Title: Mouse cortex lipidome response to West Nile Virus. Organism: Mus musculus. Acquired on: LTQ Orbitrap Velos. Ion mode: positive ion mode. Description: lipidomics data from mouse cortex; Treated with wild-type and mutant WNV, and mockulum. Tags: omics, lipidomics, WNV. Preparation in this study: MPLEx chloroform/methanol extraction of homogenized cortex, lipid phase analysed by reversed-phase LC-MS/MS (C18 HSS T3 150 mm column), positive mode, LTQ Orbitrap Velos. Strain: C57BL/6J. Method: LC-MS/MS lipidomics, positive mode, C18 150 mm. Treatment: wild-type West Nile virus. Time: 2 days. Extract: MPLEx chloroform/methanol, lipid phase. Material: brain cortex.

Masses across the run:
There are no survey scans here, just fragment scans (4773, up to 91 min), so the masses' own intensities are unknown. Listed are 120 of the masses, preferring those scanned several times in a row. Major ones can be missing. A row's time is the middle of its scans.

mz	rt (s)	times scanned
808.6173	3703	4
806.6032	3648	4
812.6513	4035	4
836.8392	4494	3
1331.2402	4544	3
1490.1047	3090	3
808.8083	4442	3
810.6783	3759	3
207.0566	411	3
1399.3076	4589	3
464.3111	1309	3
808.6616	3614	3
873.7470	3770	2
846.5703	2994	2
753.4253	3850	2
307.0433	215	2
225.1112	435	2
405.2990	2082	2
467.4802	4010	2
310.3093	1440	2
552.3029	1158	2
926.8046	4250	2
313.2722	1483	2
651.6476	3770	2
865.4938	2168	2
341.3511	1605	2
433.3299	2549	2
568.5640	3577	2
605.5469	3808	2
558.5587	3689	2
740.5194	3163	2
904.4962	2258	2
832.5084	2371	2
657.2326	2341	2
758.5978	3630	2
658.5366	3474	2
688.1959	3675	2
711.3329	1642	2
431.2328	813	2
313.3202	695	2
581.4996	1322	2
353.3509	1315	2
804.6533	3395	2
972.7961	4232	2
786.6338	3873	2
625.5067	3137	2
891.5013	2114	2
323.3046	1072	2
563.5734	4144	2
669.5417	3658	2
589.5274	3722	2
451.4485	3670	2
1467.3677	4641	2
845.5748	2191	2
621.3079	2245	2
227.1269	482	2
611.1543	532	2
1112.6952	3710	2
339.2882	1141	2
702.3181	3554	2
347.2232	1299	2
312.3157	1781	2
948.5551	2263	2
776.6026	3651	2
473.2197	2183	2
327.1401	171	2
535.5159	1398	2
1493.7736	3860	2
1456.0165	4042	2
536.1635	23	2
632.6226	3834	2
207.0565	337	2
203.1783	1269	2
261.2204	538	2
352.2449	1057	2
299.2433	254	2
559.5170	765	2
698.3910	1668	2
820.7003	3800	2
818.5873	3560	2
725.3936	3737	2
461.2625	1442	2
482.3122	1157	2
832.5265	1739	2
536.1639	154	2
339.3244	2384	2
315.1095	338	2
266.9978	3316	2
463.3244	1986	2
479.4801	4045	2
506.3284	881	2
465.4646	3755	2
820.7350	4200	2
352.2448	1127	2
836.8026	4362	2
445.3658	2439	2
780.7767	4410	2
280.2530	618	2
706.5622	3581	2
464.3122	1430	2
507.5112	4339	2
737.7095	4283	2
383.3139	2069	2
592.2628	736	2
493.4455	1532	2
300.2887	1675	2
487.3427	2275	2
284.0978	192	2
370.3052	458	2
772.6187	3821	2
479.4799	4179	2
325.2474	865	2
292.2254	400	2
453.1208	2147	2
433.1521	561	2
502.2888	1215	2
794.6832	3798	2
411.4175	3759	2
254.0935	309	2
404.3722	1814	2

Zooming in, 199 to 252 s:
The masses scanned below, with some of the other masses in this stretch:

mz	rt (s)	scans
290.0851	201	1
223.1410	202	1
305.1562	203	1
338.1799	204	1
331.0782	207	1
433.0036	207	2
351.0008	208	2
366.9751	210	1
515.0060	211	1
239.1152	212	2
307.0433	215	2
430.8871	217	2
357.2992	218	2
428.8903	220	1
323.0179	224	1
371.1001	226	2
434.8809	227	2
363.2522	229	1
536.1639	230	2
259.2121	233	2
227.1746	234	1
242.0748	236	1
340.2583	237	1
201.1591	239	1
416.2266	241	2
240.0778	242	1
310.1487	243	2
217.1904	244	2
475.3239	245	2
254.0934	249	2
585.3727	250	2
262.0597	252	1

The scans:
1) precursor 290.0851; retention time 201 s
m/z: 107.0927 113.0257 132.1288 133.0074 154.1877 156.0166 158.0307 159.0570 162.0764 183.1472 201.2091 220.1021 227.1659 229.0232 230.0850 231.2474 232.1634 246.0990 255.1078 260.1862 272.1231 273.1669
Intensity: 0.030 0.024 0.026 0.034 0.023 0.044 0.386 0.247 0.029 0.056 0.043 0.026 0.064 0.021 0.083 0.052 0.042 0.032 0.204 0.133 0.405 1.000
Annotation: Reads as inorganic or metal-containing ion. A better scan would help confirm this.

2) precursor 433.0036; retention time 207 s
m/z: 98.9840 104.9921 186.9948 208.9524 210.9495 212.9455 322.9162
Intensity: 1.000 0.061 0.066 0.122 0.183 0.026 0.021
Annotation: Reads as inorganic or metal-containing ion. A better scan would help confirm this.

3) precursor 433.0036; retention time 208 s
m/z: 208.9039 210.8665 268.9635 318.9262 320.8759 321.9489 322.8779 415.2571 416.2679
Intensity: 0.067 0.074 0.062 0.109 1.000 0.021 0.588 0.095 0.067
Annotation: Reads as inorganic or metal-containing ion.

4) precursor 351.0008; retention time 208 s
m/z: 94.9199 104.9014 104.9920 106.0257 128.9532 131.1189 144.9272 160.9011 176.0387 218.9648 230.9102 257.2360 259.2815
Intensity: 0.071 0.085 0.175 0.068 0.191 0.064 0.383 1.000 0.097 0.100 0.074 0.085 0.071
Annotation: Reads as inorganic or metal-containing ion.

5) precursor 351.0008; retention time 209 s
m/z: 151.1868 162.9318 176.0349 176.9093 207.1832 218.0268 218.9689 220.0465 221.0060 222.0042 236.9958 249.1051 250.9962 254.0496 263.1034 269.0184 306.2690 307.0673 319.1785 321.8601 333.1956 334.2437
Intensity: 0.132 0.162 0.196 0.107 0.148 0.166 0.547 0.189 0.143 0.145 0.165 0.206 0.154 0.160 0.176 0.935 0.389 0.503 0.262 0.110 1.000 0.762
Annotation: Likely salt cluster ion: C8H12O8Na5+. A better scan would help confirm this.

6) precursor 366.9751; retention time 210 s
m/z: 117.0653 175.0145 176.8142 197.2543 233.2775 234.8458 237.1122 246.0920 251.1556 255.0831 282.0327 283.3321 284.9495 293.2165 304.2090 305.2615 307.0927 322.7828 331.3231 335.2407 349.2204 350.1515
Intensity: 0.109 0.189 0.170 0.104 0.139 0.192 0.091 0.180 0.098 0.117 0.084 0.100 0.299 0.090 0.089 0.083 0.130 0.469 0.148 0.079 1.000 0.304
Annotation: Likely salt cluster ion: C8H12O8Na4K+. A better scan would help confirm this.

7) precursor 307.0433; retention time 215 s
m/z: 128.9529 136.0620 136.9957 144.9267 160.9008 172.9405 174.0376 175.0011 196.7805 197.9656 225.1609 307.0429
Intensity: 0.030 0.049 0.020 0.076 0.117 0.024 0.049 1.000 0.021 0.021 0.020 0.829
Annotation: Best ion formula, uncertain: C14H11O8+. A better scan would help confirm this.

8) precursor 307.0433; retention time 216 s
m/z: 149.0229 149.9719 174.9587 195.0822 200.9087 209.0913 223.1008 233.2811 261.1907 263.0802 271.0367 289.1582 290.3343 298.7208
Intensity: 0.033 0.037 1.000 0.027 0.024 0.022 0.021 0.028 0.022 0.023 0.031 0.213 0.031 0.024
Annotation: Best ion formula, uncertain: C14H11O8+. A better scan would help confirm this. Some main peaks are unassigned, so the spectrum may be mixed.

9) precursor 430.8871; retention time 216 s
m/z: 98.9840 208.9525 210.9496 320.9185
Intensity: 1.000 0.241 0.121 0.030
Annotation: Reads as inorganic or metal-containing ion.

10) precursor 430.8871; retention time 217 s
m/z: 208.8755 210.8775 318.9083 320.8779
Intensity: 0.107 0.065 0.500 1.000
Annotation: Best ion formula, uncertain: C9H16Cl6O4P+. What was isolated is the M+2 isotope of that ion.

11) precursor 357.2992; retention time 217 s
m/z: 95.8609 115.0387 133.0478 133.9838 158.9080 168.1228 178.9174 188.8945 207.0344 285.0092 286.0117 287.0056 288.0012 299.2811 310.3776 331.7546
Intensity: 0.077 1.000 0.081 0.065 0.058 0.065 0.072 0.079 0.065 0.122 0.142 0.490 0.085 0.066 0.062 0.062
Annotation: Best ion formula, uncertain: C21H41O4+. A better scan would help confirm this.
Fragment ions:
115.0387 = C5H7O3+

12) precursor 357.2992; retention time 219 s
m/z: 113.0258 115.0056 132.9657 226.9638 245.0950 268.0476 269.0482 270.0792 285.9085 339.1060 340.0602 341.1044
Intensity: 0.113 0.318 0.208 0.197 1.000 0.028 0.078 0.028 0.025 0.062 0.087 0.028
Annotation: Best ion formula, uncertain: C21H41O4+. A better scan would help confirm this. Some main peaks are unassigned, so the spectrum may be mixed.

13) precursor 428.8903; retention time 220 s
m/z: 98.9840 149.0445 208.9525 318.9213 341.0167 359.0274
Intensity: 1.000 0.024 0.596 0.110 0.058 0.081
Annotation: Likely Tris(1,3-dichloro-2-propyl) phosphate, O=P(OC(CCl)CCl)(OC(CCl)CCl)OC(CCl)CCl or a close isomer (C9H15Cl6O4P, [M+H]+). Likely class: Organic phosphoric acids and derivatives.
Structure candidates for C9H15Cl6O4P [M+H]+, most likely first:
Tris(1,3-dichloro-2-propyl) phosphate, O=P(OC(CCl)CCl)(OC(CCl)CCl)OC(CCl)CCl: 0.40
none of these: 0.60
Fragment ions:
208.9525 = C3H8Cl2O4P+

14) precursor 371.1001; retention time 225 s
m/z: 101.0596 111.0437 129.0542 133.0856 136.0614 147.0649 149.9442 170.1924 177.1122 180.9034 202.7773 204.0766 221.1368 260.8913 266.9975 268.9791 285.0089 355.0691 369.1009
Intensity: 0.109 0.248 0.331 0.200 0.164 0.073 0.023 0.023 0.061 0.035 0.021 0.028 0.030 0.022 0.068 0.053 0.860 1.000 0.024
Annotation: Reads as siloxane background ion.

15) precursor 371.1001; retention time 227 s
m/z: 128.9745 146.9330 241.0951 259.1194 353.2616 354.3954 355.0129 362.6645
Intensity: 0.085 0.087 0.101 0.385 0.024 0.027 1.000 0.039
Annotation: Reads as siloxane background ion. A better scan would help confirm this.

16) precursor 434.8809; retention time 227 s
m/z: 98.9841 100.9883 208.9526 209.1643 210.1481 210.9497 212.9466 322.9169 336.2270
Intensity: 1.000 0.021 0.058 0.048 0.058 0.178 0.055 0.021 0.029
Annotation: Reads as inorganic or metal-containing ion.

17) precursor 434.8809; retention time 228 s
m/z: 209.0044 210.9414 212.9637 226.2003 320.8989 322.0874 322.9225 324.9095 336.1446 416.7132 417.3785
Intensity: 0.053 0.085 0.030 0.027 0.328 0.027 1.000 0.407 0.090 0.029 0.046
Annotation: Reads as inorganic or metal-containing ion. A better scan would help confirm this.

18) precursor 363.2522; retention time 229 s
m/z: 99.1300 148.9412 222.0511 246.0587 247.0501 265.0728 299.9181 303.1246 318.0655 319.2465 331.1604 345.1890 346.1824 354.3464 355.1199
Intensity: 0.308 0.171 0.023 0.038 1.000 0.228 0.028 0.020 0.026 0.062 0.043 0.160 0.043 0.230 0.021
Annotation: Best ion formula, uncertain: C22H35O4+. A better scan would help confirm this. Some main peaks are unassigned, so the spectrum may be mixed.

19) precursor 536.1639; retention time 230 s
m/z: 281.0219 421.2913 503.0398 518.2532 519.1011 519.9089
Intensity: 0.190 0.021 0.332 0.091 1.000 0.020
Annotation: Reads as siloxane background ion. A better scan would help confirm this.

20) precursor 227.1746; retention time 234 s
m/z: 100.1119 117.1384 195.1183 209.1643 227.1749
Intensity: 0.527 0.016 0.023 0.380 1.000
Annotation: The ion is C12H23N2O2+.
Fragment ions:
227.1749 = C12H23N2O2+ precursor
209.1643 = C12H21N2O+
100.1119 = C6H14N+

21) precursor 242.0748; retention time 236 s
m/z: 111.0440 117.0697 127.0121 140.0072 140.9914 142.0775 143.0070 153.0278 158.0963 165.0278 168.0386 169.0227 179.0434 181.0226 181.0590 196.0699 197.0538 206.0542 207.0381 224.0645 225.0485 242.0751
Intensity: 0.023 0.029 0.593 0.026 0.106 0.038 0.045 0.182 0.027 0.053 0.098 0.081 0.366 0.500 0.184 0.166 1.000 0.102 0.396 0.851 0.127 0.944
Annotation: Mass differences fit H2O to 224.0645, H2O + NH3 to 207.0381, CH3NO to 197.0538, CH2O2 to 196.0699.

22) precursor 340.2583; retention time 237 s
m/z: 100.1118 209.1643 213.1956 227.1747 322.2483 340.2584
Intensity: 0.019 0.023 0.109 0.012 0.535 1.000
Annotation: Ion C18H34N3O3+, likely [M+H]+ of C18H33N3O3; structure open.
Structure candidates for C18H33N3O3 [M+H]+, most likely first:
O=C1CCCCCNC(=O)CCCCC(=O)NCCCCCCN1 (in silico): 0.18
O=C1CCCCCNC(=O)CCCCCNC(=O)CCCCCN1: 0.16
none of these: 0.66
Fragment ions:
340.2584 = C18H34N3O3+ precursor
322.2483 = C18H32N3O2+
213.1956 = C12H25N2O+
209.1643 = C12H21N2O+

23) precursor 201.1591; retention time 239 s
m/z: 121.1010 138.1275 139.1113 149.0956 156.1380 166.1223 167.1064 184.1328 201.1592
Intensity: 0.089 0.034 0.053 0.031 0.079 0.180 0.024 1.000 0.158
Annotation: [M+H]+ of C10H20N2O2; a weak lead is decanediamide, NC(=O)CCCCCCCCC(N)=O or something close to it.
Structure candidates for C10H20N2O2 [M+H]+, most likely first:
decanediamide, NC(=O)CCCCCCCCC(N)=O: 0.37
2-methylnonanediamide, CC(CCCCCCC(N)=O)C(N)=O: 0.03
none of these: 0.60
Fragment ions:
201.1592 = C10H21N2O2+ precursor
184.1328 = C10H18NO2+
166.1223 = C10H16NO+
156.1380 = C9H18NO+
139.1113 = C9H15O+
121.1010 = C9H13+

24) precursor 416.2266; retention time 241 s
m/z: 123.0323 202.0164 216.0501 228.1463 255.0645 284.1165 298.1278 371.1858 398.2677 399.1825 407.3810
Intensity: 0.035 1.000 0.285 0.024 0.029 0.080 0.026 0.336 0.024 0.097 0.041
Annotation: The ion is C20H34NO8+. A better scan would help confirm this. Some main peaks are unassigned, so the spectrum may be mixed.

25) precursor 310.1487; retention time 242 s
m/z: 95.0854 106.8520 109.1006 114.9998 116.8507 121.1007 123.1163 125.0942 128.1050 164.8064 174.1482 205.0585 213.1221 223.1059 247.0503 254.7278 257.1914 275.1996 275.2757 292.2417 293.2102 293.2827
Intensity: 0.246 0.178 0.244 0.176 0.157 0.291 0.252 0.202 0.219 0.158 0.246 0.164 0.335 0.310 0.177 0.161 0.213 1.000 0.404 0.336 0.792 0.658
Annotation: Low-mass fragments fit 121.1007 C9H13+, 109.1006 C8H13+, 95.0854 C7H11+.

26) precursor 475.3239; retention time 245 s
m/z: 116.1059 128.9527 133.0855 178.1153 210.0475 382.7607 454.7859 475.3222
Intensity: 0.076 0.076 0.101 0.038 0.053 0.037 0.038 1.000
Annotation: Ion C24H44N4NaO4+, likely [M+Na]+ of C24H44N4O4; structure open. This ion alone may not settle the call.
Fragment ions:
475.3222 = C24H44N4NaO4+ precursor
210.0475 = C6H9N3NaO4+
116.1059 = C6H14NO+

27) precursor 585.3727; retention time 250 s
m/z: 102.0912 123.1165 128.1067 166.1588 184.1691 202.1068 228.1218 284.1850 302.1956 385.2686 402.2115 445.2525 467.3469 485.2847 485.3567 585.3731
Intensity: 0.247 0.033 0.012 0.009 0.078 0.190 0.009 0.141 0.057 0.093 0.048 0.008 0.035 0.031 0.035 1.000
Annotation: Ion C30H53N2O9+, likely [M+H]+ of C30H52N2O9; structure open.
Fragment ions:
585.3731 = C30H53N2O9+ precursor
485.3567 = C26H49N2O6+
485.2847 = C24H41N2O8+
467.3469 = C26H47N2O5+
402.2115 = C19H32NO8+
385.2686 = C20H37N2O5+
302.1956 = C15H28NO5+
284.1850 = C15H26NO4+
202.1068 = C9H16NO4+
184.1691 = C11H22NO+
128.1067 = C7H14NO+
123.1165 = C9H15+
102.0912 = C5H12NO+

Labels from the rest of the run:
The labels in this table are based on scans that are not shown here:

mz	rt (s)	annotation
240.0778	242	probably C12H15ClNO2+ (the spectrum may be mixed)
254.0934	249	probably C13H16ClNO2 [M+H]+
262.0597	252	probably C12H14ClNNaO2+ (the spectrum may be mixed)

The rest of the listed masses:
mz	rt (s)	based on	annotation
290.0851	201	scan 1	probably an inorganic or metal-containing ion
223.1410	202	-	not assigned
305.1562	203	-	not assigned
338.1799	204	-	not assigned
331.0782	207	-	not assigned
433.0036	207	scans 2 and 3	probably an inorganic or metal-containing ion
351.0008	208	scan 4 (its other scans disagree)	probably an inorganic or metal-containing ion
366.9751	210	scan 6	probably a salt cluster ion
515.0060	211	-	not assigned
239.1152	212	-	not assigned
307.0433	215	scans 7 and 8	tentatively C14H11O8+
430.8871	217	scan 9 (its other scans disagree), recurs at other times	probably an inorganic or metal-containing ion (perhaps background, or a peak's tail)
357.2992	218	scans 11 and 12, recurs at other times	tentatively C21H41O4+ (perhaps background, or a peak's tail)
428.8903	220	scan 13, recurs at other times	likely Tris(1,3-dichloro-2-propyl) phosphate or an isomer, C9H15Cl6O4P [M+H]+, usually a lab contaminant (perhaps background, or a peak's tail)
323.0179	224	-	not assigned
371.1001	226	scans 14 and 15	probably a siloxane background ion
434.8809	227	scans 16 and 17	probably an inorganic or metal-containing ion
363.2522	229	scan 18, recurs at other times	tentatively C22H35O4+ (the spectrum may be mixed) (perhaps background, or a peak's tail)
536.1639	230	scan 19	probably a siloxane background ion
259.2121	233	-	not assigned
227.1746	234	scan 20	C12H23N2O2+
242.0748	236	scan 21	not assigned
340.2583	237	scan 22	probably C18H33N3O3 [M+H]+
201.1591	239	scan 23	tentatively decanediamide or an isomer, C10H20N2O2 [M+H]+
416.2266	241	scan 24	probably C20H34NO8+ (the spectrum may be mixed)
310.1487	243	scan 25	not assigned
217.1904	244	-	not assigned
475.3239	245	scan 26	probably C24H44N4O4 [M+Na]+
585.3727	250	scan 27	probably C30H52N2O9 [M+H]+